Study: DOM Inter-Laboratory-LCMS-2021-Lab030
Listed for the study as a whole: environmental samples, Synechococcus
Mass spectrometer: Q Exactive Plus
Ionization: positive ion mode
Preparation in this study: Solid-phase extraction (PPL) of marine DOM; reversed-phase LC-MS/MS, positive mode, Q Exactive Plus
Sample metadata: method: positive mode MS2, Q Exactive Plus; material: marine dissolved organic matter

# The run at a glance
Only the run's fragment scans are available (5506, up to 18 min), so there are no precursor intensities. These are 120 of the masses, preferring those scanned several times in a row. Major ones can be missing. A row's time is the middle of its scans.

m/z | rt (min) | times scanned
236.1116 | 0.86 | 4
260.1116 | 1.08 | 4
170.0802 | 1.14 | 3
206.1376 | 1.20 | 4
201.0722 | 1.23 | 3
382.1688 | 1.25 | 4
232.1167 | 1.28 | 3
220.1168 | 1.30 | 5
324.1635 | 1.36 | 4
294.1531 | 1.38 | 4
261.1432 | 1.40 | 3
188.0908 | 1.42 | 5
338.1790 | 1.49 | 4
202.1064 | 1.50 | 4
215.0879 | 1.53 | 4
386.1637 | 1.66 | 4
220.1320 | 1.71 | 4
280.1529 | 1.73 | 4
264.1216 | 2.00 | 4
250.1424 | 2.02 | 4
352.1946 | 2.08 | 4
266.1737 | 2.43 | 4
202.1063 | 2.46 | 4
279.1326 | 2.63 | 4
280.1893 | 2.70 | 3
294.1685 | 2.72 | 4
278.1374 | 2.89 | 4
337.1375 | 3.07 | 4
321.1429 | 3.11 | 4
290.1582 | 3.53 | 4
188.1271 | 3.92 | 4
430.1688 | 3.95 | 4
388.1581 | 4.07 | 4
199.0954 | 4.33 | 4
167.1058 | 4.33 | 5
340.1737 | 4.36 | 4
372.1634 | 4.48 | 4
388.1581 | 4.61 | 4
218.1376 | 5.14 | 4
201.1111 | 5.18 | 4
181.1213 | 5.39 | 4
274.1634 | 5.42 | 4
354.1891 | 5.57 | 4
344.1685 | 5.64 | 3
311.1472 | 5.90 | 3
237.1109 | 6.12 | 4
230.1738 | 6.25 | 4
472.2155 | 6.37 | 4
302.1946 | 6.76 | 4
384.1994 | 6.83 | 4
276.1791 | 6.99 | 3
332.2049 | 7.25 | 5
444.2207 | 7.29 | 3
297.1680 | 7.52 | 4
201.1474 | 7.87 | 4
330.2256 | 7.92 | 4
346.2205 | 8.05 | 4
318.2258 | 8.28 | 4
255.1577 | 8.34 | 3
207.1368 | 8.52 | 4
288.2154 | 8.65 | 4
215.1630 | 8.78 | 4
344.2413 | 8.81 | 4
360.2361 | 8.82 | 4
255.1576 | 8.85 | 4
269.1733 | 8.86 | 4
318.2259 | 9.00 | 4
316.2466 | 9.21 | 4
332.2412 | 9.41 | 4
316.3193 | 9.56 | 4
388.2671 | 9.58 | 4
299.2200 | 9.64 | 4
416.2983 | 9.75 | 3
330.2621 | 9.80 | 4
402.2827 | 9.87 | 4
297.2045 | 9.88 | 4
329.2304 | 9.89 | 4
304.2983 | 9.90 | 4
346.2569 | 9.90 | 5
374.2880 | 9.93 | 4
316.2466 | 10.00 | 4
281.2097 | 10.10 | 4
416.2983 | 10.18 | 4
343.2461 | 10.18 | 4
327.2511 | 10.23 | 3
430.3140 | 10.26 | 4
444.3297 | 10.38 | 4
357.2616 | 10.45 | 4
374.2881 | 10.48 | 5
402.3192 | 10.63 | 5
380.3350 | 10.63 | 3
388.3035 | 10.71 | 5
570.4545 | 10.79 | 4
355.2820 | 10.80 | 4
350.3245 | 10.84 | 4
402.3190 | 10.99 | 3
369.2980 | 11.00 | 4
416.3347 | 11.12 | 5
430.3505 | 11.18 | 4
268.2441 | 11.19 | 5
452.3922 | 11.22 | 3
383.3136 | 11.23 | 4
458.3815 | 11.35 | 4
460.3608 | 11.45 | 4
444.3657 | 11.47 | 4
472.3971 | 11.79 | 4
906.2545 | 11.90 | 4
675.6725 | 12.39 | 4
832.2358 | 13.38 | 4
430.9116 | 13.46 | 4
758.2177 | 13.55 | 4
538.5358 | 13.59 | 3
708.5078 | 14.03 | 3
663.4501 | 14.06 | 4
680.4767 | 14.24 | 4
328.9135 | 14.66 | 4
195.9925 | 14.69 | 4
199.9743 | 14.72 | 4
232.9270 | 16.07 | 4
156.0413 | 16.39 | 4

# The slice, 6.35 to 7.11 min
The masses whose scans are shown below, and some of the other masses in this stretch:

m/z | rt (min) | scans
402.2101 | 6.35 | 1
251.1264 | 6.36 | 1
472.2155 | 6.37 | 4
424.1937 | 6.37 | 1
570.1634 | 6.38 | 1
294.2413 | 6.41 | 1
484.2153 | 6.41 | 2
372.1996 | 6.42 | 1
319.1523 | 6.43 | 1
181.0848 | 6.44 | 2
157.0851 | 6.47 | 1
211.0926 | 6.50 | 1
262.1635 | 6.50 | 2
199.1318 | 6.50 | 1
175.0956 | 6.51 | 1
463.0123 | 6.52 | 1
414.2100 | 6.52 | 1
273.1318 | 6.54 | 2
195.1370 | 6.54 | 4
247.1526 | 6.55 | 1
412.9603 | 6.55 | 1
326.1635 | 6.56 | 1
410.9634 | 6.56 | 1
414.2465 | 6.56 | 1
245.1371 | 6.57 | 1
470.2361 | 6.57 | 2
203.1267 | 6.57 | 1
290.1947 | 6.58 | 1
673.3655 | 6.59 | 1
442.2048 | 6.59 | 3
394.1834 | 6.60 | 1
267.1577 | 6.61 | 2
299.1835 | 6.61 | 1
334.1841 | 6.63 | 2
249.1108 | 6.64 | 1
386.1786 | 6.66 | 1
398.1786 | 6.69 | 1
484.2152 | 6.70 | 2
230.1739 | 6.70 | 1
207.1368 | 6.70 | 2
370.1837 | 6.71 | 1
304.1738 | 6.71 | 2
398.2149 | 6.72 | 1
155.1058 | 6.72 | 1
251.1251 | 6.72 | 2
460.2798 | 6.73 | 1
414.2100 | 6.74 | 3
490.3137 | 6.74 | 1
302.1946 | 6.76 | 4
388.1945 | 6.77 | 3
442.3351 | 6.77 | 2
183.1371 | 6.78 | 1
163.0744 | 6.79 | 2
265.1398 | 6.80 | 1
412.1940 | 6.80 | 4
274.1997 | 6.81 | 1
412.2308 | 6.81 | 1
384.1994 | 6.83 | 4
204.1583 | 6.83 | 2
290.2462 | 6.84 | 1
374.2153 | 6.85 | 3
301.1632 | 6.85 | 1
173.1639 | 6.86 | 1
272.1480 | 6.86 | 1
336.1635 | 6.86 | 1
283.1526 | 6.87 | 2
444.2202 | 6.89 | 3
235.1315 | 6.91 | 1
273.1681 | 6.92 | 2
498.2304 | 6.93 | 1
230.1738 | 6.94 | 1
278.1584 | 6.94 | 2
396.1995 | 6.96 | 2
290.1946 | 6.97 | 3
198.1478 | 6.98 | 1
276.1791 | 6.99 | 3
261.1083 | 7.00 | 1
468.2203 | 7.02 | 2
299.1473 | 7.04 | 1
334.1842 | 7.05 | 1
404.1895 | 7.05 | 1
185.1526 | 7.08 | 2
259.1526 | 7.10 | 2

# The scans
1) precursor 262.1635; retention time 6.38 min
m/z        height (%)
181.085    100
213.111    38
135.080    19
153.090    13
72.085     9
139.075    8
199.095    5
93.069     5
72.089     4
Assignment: Ion formula C12H24NO5+; adduct and structure open.
Annotated peaks:
  m/z 93.069 C7H9+
  m/z 135.080 C9H11O+
  m/z 139.075 C8H11O2+
  m/z 153.090 C9H13O2+
  m/z 181.085 C10H13O3+
  m/z 199.095 C10H15O4+
  m/z 213.111 C11H17O4+

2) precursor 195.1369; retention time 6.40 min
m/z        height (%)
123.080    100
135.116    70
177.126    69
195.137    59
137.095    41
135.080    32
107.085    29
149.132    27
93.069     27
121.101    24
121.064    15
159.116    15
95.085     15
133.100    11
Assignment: Ion formula C12H19O2+; adduct and structure open.
Annotated peaks:
  m/z 93.069 C7H9+
  m/z 95.085 C7H11+
  m/z 107.085 C8H11+ loss of C4H8O2
  m/z 121.064 C8H9O+ loss of C4H10O
  m/z 121.101 C9H13+ loss of C3H6O2
  m/z 123.080 C8H11O+ loss of C4H8O
  m/z 133.100 C10H13+ loss of C2H6O2
  m/z 135.080 C9H11O+ loss of C3H8O
  m/z 135.116 C10H15+ loss of C2H4O2
  m/z 137.095 C9H13O+ loss of C3H6O
  m/z 149.132 C11H17+ loss of CH2O2
  m/z 159.116 C12H15+ loss of 2 H2O
  m/z 177.126 C12H17O+ loss of H2O
  m/z 195.137 precursor

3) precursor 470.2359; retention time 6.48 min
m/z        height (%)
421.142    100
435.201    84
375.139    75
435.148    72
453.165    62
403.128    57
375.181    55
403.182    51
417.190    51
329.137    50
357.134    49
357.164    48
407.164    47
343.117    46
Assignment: Ion formula C23H36NO9+; adduct and structure open. Much of the strong signal is not assigned to this ion.

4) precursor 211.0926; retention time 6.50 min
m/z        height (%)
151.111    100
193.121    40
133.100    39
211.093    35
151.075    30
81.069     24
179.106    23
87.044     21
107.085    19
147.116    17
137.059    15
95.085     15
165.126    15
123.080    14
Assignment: Likely formula C9H16O4 ([M+Na]+, ion C9H16NaO4+).

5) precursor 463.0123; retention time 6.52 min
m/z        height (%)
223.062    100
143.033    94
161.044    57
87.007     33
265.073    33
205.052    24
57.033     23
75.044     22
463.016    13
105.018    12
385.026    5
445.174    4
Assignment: Fragments with one fitting formula: 161.044 C6H9O5+, 143.033 C6H7O4+, 105.018 C3H5O4+, 87.007 C3H3O3+, 75.044 C3H7O2+, 57.033 C3H5O+.

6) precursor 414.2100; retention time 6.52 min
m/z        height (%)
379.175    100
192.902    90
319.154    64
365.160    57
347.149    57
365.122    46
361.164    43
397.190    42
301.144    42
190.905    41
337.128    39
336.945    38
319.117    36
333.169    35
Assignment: Tentative composition C20H32NO8+. Another ion of the same compound would help confirm this.

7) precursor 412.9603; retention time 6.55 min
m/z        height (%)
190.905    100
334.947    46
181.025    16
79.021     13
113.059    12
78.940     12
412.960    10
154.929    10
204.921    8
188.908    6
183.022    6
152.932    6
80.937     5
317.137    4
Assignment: Reads as inorganic or metal-containing ion. A better scan would help confirm this.

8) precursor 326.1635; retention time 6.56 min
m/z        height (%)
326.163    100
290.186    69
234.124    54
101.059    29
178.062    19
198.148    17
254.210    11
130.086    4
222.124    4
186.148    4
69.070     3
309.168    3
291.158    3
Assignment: Mass differences fit HCl to 290.186. Fragments with one fitting formula: 130.086 C6H12NO2+, 101.059 C5H9O2+.

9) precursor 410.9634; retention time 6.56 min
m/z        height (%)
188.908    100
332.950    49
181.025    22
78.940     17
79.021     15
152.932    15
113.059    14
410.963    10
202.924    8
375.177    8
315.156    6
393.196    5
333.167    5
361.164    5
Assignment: Reads as inorganic or metal-containing ion. A better scan would help confirm this.

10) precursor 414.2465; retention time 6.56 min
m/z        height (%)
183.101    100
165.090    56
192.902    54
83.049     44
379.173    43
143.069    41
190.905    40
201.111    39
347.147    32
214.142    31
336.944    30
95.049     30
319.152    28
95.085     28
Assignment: Tentative composition C21H36NO7+.
Annotated peaks:
  m/z 83.049 C5H7O+
  m/z 95.049 C6H7O+
  m/z 95.085 C7H11+
  m/z 143.069 C7H11O3+
  m/z 165.090 C10H13O2+
  m/z 183.101 C10H15O3+
  m/z 201.111 C10H17O4+
  m/z 214.142 C11H20NO3+
  m/z 319.152 C18H23O5+

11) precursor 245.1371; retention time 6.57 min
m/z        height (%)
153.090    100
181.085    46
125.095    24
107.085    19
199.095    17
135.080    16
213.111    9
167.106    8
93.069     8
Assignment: Tentatively dimethyl 4-oxodecanedioate, COC(=O)CCCCCC(=O)CCC(=O)OC or a related isomer (C12H20O5, [M+H]+).
Annotated peaks:
  m/z 93.069 C7H9+
  m/z 107.085 C8H11+
  m/z 125.095 C8H13O+
  m/z 135.080 C9H11O+
  m/z 153.090 C9H13O2+ loss of C3H8O3
  m/z 167.106 C10H15O2+ loss of C2H6O3
  m/z 181.085 C10H13O3+
  m/z 199.095 C10H15O4+ loss of C2H6O
  m/z 213.111 C11H17O4+ loss of CH4O
Structure candidates for C12H20O5 [M+H]+, most likely first:
  dimethyl 4-oxodecanedioate, COC(=O)CCCCCC(=O)CCC(=O)OC (0.38)
  dimethyl 5-oxodecanedioate, COC(=O)CCCCC(=O)CCCC(=O)OC (0.04)
  dimethyl 2-(3-oxobutyl)hexanedioate, COC(=O)CCCC(CCC(C)=O)C(=O)OC (0.03)
  something else (0.55)

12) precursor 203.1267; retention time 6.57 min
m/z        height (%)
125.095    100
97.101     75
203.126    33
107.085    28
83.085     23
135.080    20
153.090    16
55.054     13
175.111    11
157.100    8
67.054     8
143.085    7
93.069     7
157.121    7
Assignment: Tentatively COC(=O)CCCCCCCC(=O)O or a related isomer (C10H18O4, [M+H]+).
Annotated peaks:
  m/z 55.054 C4H7+
  m/z 67.054 C5H7+
  m/z 83.085 C6H11+
  m/z 93.069 C7H9+
  m/z 97.101 C7H13+
  m/z 107.085 C8H11+
  m/z 125.095 C8H13O+ loss of C2H6O3
  m/z 135.080 C9H11O+
  m/z 153.090 C9H13O2+
  m/z 157.121 C9H17O2+ loss of CH2O2
  m/z 203.126 precursor
Structure candidates for C10H18O4 [M+H]+, most likely first:
  COC(=O)CCCCCCCC(=O)O (0.19)
  Sebacic acid, O=C(O)CCCCCCCCC(=O)O (0.09)
  something else (0.72)

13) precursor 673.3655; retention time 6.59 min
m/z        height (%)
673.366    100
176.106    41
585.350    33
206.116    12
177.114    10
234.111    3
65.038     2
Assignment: Candidate ion formulas, none certain: C36H53N2O10+ 0.36.

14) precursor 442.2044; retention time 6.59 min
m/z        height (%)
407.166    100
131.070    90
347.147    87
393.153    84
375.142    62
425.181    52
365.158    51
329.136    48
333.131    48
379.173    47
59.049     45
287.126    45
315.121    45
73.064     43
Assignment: Likely formula C21H28O9 ([M+NH4]+, ion C21H32NO9+).
Annotated peaks:
  m/z 59.049 C3H7O+
  m/z 73.064 C4H9O+
  m/z 131.070 C6H11O3+
  m/z 315.121 C18H19O5+
  m/z 329.136 C19H21O5+
  m/z 333.131 C18H21O6+
  m/z 347.147 C19H23O6+
  m/z 365.158 C19H25O7+ loss of C2H7NO2
  m/z 375.142 C20H23O7+
  m/z 379.173 C20H27O7+ loss of CH5NO2
  m/z 393.153 C20H25O8+

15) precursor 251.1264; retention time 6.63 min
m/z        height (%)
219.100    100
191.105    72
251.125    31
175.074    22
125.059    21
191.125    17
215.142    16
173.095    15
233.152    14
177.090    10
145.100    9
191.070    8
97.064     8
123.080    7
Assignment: Ion formula C14H19O4+; adduct and structure open.
Annotated peaks:
  m/z 97.064 C6H9O+
  m/z 123.080 C8H11O+
  m/z 125.059 C7H9O2+
  m/z 145.100 C11H13+
  m/z 173.095 C12H13O+ loss of C2H6O3
  m/z 175.074 C11H11O2+ loss of C3H8O2
  m/z 177.090 C11H13O2+ loss of C3H6O2
  m/z 191.070 C11H11O3+ loss of C3H8O
  m/z 191.105 C12H15O2+ loss of C2H4O2
  m/z 219.100 C13H15O3+ loss of CH4O
  m/z 251.125 precursor

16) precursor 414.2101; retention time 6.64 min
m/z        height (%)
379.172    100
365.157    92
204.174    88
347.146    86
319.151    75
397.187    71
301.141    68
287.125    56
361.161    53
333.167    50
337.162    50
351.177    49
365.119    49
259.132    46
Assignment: Ion formula C20H32NO8+; adduct and structure open.
Annotated peaks:
  m/z 204.174 C14H22N+
  m/z 301.141 C18H21O4+
  m/z 319.151 C18H23O5+
  m/z 333.167 C19H25O5+
  m/z 337.162 C18H25O6+ loss of C2H7NO2
  m/z 347.146 C19H23O6+
  m/z 351.177 C19H27O6+ loss of CH5NO2
  m/z 365.157 C19H25O7+
  m/z 379.172 C20H27O7+ loss of H2O + NH3

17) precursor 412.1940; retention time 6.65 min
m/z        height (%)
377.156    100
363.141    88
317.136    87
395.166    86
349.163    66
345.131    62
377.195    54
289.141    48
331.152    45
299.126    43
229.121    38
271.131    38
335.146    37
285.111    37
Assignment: Likely formula C20H26O8 ([M+NH4]+, ion C20H30NO8+).
Annotated peaks:
  m/z 229.121 C15H17O2+
  m/z 271.131 C17H19O3+
  m/z 285.111 C17H17O4+
  m/z 289.141 C17H21O4+
  m/z 299.126 C18H19O4+
  m/z 317.136 C18H21O5+
  m/z 331.152 C19H23O5+
  m/z 335.146 C18H23O6+ loss of C2H7NO2
  m/z 345.131 C19H21O6+
  m/z 349.163 C19H25O6+ loss of CH5NO2
  m/z 363.141 C19H23O7+
  m/z 377.156 C20H25O7+ loss of H2O + NH3

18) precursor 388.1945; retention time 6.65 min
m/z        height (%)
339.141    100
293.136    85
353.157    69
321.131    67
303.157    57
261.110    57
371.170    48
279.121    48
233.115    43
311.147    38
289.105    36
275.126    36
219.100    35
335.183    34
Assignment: Likely formula C18H26O8 ([M+NH4]+, ion C18H30NO8+).
Annotated peaks:
  m/z 261.110 C15H17O4+
  m/z 275.126 C16H19O4+
  m/z 279.121 C15H19O5+
  m/z 289.105 C16H17O5+
  m/z 293.136 C16H21O5+
  m/z 311.147 C16H23O6+ loss of C2H7NO2
  m/z 321.131 C17H21O6+
  m/z 339.141 C17H23O7+
  m/z 353.157 C18H25O7+ loss of H2O + NH3

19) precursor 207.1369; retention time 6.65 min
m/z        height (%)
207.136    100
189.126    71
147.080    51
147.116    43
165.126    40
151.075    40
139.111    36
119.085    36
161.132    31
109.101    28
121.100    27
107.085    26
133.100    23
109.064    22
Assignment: Ion formula C13H19O2+; adduct and structure open.
Annotated peaks:
  m/z 107.085 C8H11+
  m/z 109.064 C7H9O+ loss of C6H10O
  m/z 109.101 C8H13+ loss of C5H6O2
  m/z 119.085 C9H11+ loss of C4H8O2
  m/z 121.100 C9H13+ loss of C4H6O2
  m/z 133.100 C10H13+ loss of C3H6O2
  m/z 139.111 C9H15O+ loss of C4H4O
  m/z 147.080 C10H11O+ loss of C3H8O
  m/z 147.116 C11H15+ loss of C2H4O2
  m/z 151.075 C9H11O2+ loss of C4H8
  m/z 161.132 C12H17+ loss of CH2O2
  m/z 165.126 C11H17O+ loss of C2H2O
  m/z 189.126 C13H17O+ loss of H2O
  m/z 207.136 precursor

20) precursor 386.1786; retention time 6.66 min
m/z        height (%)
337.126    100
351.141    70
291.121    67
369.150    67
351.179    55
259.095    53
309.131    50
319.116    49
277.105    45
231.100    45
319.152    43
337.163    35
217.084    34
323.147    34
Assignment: Likely formula C18H24O8 ([M+NH4]+, ion C18H28NO8+).
Annotated peaks:
  m/z 259.095 C15H15O4+
  m/z 277.105 C15H17O5+
  m/z 291.121 C16H19O5+
  m/z 309.131 C16H21O6+ loss of C2H7NO2
  m/z 319.116 C17H19O6+
  m/z 323.147 C17H23O6+ loss of CH5NO2
  m/z 337.126 C17H21O7+
  m/z 351.141 C18H23O7+ loss of H2O + NH3

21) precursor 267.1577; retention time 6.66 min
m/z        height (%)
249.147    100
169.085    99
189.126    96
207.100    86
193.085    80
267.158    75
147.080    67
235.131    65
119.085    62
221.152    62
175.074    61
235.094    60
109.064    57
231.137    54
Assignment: Ion formula C15H23O4+; adduct and structure open.
Annotated peaks:
  m/z 109.064 C7H9O+
  m/z 119.085 C9H11+
  m/z 147.080 C10H11O+
  m/z 169.085 C9H13O3+ loss of C6H10O
  m/z 189.126 C13H17O+ loss of C2H6O3
  m/z 193.085 C11H13O3+ loss of C4H10O
  m/z 207.100 C12H15O3+ loss of C3H8O
  m/z 221.152 C14H21O2+ loss of CH2O2
  m/z 231.137 C15H19O2+ loss of 2 H2O
  m/z 235.131 C14H19O3+ loss of CH4O
  m/z 249.147 C15H21O3+ loss of H2O
  m/z 267.158 precursor

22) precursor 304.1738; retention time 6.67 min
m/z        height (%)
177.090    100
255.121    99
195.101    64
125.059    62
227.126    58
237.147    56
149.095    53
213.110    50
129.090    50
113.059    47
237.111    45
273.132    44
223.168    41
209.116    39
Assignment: Ion formula C14H26NO6+; adduct and structure open.
Annotated peaks:
  m/z 113.059 C6H9O2+
  m/z 125.059 C7H9O2+
  m/z 129.090 C7H13O2+
  m/z 149.095 C10H13O+
  m/z 177.090 C11H13O2+
  m/z 195.101 C11H15O3+
  m/z 209.116 C12H17O3+
  m/z 213.110 C11H17O4+ loss of C3H9NO2
  m/z 227.126 C12H19O4+ loss of C2H7NO2
  m/z 237.111 C13H17O4+
  m/z 255.121 C13H19O5+
  m/z 273.132 C13H21O6+ loss of CH5N

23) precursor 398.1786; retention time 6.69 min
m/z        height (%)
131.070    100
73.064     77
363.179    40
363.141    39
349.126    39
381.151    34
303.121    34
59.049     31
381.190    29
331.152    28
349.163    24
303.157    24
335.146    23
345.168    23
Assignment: Tentative composition C19H28NO8+. Another ion of the same compound would help confirm this.
Annotated peaks:
  m/z 59.049 C3H7O+
  m/z 73.064 C4H9O+
  m/z 131.070 C6H11O3+
  m/z 303.121 C17H19O5+
  m/z 303.157 C18H23O4+ loss of CH5NO4
  m/z 335.146 C18H23O6+ loss of CH5NO2
  m/z 349.126 C18H21O7+
  m/z 381.151 C19H25O8+ loss of NH3

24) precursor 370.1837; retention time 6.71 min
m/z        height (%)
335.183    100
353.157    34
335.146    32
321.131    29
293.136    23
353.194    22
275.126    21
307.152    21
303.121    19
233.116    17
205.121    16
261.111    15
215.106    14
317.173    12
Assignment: Likely formula C18H24O7 ([M+NH4]+, ion C18H28NO7+).
Annotated peaks:
  m/z 205.121 C13H17O2+
  m/z 233.116 C14H17O3+
  m/z 261.111 C15H17O4+
  m/z 275.126 C16H19O4+
  m/z 293.136 C16H21O5+ loss of C2H7NO2
  m/z 303.121 C17H19O5+
  m/z 307.152 C17H23O5+ loss of CH5NO2
  m/z 321.131 C17H21O6+
  m/z 353.157 C18H25O7+ loss of NH3

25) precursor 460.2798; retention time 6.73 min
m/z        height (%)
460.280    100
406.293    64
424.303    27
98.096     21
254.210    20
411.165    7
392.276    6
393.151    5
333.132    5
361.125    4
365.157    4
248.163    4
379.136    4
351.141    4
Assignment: Mass differences fit HCl to 424.303. Fragments with one fitting formula: 98.096 C6H12N+.

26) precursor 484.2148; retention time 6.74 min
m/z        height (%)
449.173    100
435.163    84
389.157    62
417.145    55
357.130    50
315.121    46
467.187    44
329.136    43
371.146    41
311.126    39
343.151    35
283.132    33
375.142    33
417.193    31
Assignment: Likely formula C23H30O10 ([M+NH4]+, ion C23H34NO10+).
Annotated peaks:
  m/z 357.130 C20H21O6+
  m/z 371.146 C21H23O6+
  m/z 375.142 C20H23O7+
  m/z 389.157 C21H25O7+
  m/z 435.163 C22H27O9+
  m/z 467.187 C23H31O10+ loss of NH3

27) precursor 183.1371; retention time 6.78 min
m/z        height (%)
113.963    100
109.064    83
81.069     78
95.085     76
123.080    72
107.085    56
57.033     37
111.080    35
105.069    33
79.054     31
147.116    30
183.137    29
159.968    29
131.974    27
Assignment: Ion formula C11H19O2+; adduct and structure open.
Annotated peaks:
  m/z 57.033 C3H5O+
  m/z 79.054 C6H7+
  m/z 81.069 C6H9+
  m/z 95.085 C7H11+ loss of C4H8O2
  m/z 105.069 C8H9+
  m/z 107.085 C8H11+ loss of C3H8O2
  m/z 109.064 C7H9O+ loss of C4H10O
  m/z 111.080 C7H11O+ loss of C4H8O
  m/z 123.080 C8H11O+ loss of C3H8O
  m/z 147.116 C11H15+ loss of 2 H2O
  m/z 183.137 precursor

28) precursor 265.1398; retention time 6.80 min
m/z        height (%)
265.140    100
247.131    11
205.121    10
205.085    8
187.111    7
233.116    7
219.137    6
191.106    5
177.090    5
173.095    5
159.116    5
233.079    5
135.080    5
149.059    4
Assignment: Likely formula C13H22O4 ([M+Na]+, ion C13H22NaO4+). Another ion of the same compound would help confirm this.
Annotated peaks:
  m/z 135.080 C9H11O+
  m/z 159.116 C12H15+
  m/z 173.095 C12H13O+
  m/z 177.090 C11H13O2+
  m/z 187.111 C13H15O+
  m/z 191.106 C12H15O2+
  m/z 205.121 C13H17O2+
  m/z 265.140 precursor

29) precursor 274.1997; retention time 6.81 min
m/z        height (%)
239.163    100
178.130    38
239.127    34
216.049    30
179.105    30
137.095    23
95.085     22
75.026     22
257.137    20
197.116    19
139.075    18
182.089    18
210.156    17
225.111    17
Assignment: Likely formula C14H24O4 ([M+NH4]+, ion C14H28NO4+).
Annotated peaks:
  m/z 95.085 C7H11+
  m/z 137.095 C9H13O+
  m/z 139.075 C8H11O2+
  m/z 179.105 C11H15O2+
  m/z 197.116 C11H17O3+
  m/z 239.163 C14H23O3+ loss of H2O + NH3

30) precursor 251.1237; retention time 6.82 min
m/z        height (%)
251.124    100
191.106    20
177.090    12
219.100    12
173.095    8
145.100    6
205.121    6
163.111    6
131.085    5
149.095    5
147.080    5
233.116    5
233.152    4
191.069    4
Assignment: Likely formula C12H20O4 ([M+Na]+, ion C12H20NaO4+). A better scan would help confirm this.
Annotated peaks:
  m/z 131.085 C10H11+
  m/z 145.100 C11H13+
  m/z 147.080 C10H11O+
  m/z 149.095 C10H13O+
  m/z 163.111 C11H15O+
  m/z 173.095 C12H13O+
  m/z 177.090 C11H13O2+
  m/z 191.106 C12H15O2+
  m/z 251.124 precursor

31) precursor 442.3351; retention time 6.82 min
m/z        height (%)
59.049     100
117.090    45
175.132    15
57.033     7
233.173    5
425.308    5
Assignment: [M+NH4]+ of C21H44O8, probably PPG (7), CC(O)COC(C)COC(C)COC(C)COC(C)COC(C)COC(C)CO. Likely class: Organooxygen compounds.
Annotated peaks:
  m/z 57.033 C3H5O+
  m/z 59.049 C3H7O+
  m/z 117.090 C6H13O2+
  m/z 175.132 C9H19O3+
  m/z 233.173 C12H25O4+
  m/z 425.308 C21H45O8+ loss of NH3
Structure candidates for C21H44O8 [M+NH4]+, most likely first:
  PPG (7), CC(O)COC(C)COC(C)COC(C)COC(C)COC(C)COC(C)CO (0.86)
  CC(O)COCC(C)OCC(C)OCC(C)OCC(C)OCC(C)OCC(C)O (0.03)
  something else (0.11)

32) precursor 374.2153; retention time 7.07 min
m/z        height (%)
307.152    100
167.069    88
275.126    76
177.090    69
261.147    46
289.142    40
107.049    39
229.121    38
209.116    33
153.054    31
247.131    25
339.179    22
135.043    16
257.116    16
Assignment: Likely formula C18H28O7 ([M+NH4]+, ion C18H32NO7+).
Annotated peaks:
  m/z 107.049 C7H7O+
  m/z 135.043 C8H7O2+
  m/z 153.054 C8H9O3+
  m/z 167.069 C9H11O3+
  m/z 177.090 C11H13O2+
  m/z 209.116 C12H17O3+
  m/z 229.121 C15H17O2+
  m/z 247.131 C15H19O3+
  m/z 257.116 C16H17O3+
  m/z 261.147 C16H21O3+
  m/z 275.126 C16H19O4+
  m/z 289.142 C17H21O4+
  m/z 307.152 C17H23O5+
  m/z 339.179 C18H27O6+ loss of H2O + NH3

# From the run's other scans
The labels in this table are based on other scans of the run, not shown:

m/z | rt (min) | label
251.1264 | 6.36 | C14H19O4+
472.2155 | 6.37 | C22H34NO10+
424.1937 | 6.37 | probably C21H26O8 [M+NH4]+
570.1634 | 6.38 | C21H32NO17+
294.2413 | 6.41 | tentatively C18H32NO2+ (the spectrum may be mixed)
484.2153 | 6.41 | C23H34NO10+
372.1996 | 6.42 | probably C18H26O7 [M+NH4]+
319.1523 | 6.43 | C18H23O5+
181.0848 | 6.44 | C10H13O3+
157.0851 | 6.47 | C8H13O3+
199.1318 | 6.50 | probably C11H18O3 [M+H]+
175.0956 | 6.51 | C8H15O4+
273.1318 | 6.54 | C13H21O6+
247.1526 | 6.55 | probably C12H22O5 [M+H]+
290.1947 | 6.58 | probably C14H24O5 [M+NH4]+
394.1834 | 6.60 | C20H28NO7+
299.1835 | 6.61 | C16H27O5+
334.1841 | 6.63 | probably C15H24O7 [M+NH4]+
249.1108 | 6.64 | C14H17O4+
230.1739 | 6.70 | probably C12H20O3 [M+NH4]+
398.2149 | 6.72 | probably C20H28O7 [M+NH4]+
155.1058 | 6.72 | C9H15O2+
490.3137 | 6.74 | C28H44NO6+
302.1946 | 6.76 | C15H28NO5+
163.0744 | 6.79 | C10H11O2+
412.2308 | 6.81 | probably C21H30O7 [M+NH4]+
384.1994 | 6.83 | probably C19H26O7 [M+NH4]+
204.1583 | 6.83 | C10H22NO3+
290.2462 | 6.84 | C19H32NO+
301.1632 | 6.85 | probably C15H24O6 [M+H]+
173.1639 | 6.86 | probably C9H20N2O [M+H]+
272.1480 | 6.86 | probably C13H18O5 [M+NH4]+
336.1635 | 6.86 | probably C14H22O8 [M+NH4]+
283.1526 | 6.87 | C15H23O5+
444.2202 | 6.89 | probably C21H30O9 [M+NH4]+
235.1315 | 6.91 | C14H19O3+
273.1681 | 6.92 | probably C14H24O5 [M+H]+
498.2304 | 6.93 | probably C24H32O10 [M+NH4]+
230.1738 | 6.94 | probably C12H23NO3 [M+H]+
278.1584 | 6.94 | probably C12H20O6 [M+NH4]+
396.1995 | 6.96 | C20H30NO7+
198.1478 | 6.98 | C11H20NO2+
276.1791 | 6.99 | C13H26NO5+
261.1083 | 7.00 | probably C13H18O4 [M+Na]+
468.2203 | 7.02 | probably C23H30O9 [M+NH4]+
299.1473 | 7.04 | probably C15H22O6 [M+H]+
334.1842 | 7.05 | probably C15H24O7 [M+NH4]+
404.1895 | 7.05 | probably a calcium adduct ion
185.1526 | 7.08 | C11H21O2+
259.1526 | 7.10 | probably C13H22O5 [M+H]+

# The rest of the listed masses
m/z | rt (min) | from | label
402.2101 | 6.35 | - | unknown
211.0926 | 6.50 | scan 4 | probably C9H16O4 [M+Na]+
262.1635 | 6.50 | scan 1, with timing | probably [M+NH4]+ of the molecule that gives 245.1371 (tentatively dimethyl 4-oxodecanedioate or an isomer)
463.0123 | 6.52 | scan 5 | unknown
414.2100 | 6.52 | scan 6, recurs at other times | tentatively C20H32NO8+ (perhaps background, or a peak's tail)
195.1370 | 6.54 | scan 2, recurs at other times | C12H19O2+ (perhaps background, or a peak's tail)
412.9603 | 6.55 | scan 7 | probably an inorganic or metal-containing ion
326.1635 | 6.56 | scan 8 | unknown
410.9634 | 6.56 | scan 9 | probably an inorganic or metal-containing ion
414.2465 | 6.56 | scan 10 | tentatively C21H36NO7+
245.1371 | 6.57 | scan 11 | tentatively dimethyl 4-oxodecanedioate or an isomer, C12H20O5 [M+H]+
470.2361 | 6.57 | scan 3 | probably C23H36NO9+ (the spectrum may be mixed)
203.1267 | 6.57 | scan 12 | tentatively COC(=O)CCCCCCCC(=O)O or an isomer, C10H18O4 [M+H]+
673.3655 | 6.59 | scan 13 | unknown
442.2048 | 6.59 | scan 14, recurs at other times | probably C21H28O9 [M+NH4]+ (perhaps background, or a peak's tail)
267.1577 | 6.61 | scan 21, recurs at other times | C15H23O4+ (perhaps background, or a peak's tail)
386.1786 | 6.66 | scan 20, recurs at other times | probably C18H24O8 [M+NH4]+ (perhaps background, or a peak's tail)
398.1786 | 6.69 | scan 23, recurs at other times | tentatively C19H28NO8+ (perhaps background, or a peak's tail)
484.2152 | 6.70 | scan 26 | probably C23H30O10 [M+NH4]+
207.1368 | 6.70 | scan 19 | C13H19O2+
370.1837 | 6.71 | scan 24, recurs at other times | probably C18H24O7 [M+NH4]+ (perhaps background, or a peak's tail)
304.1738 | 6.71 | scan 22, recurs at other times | C14H26NO6+ (perhaps background, or a peak's tail)
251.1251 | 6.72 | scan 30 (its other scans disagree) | probably C12H20O4 [M+Na]+
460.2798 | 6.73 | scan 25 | unknown
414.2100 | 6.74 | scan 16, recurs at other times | C20H32NO8+ (perhaps background, or a peak's tail)
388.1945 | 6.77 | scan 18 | probably C18H26O8 [M+NH4]+
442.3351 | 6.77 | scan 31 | likely PPG (7), C21H44O8 [M+NH4]+, usually a lab contaminant
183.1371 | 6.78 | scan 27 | C11H19O2+
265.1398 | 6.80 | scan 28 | probably C13H22O4 [M+Na]+
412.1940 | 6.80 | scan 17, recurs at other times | probably C20H26O8 [M+NH4]+ (perhaps background, or a peak's tail)
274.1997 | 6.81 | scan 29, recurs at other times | probably C14H24O4 [M+NH4]+ (perhaps background, or a peak's tail)
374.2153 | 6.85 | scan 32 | probably C18H28O7 [M+NH4]+
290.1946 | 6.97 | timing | probably [M+NH4]+ of the molecule that gives 273.1681 (C14H24O5)

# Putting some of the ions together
- At 6.57 min, 2 masses probably come from one molecule, tentatively dimethyl 4-oxodecanedioate or an isomer (C12H20O5): 245.1371 [M+H]+ and 262.1635 [M+NH4]+.
- At 6.92 min, 2 masses probably come from one molecule, C14H24O5: 273.1681 [M+H]+ and 290.1946 [M+NH4]+.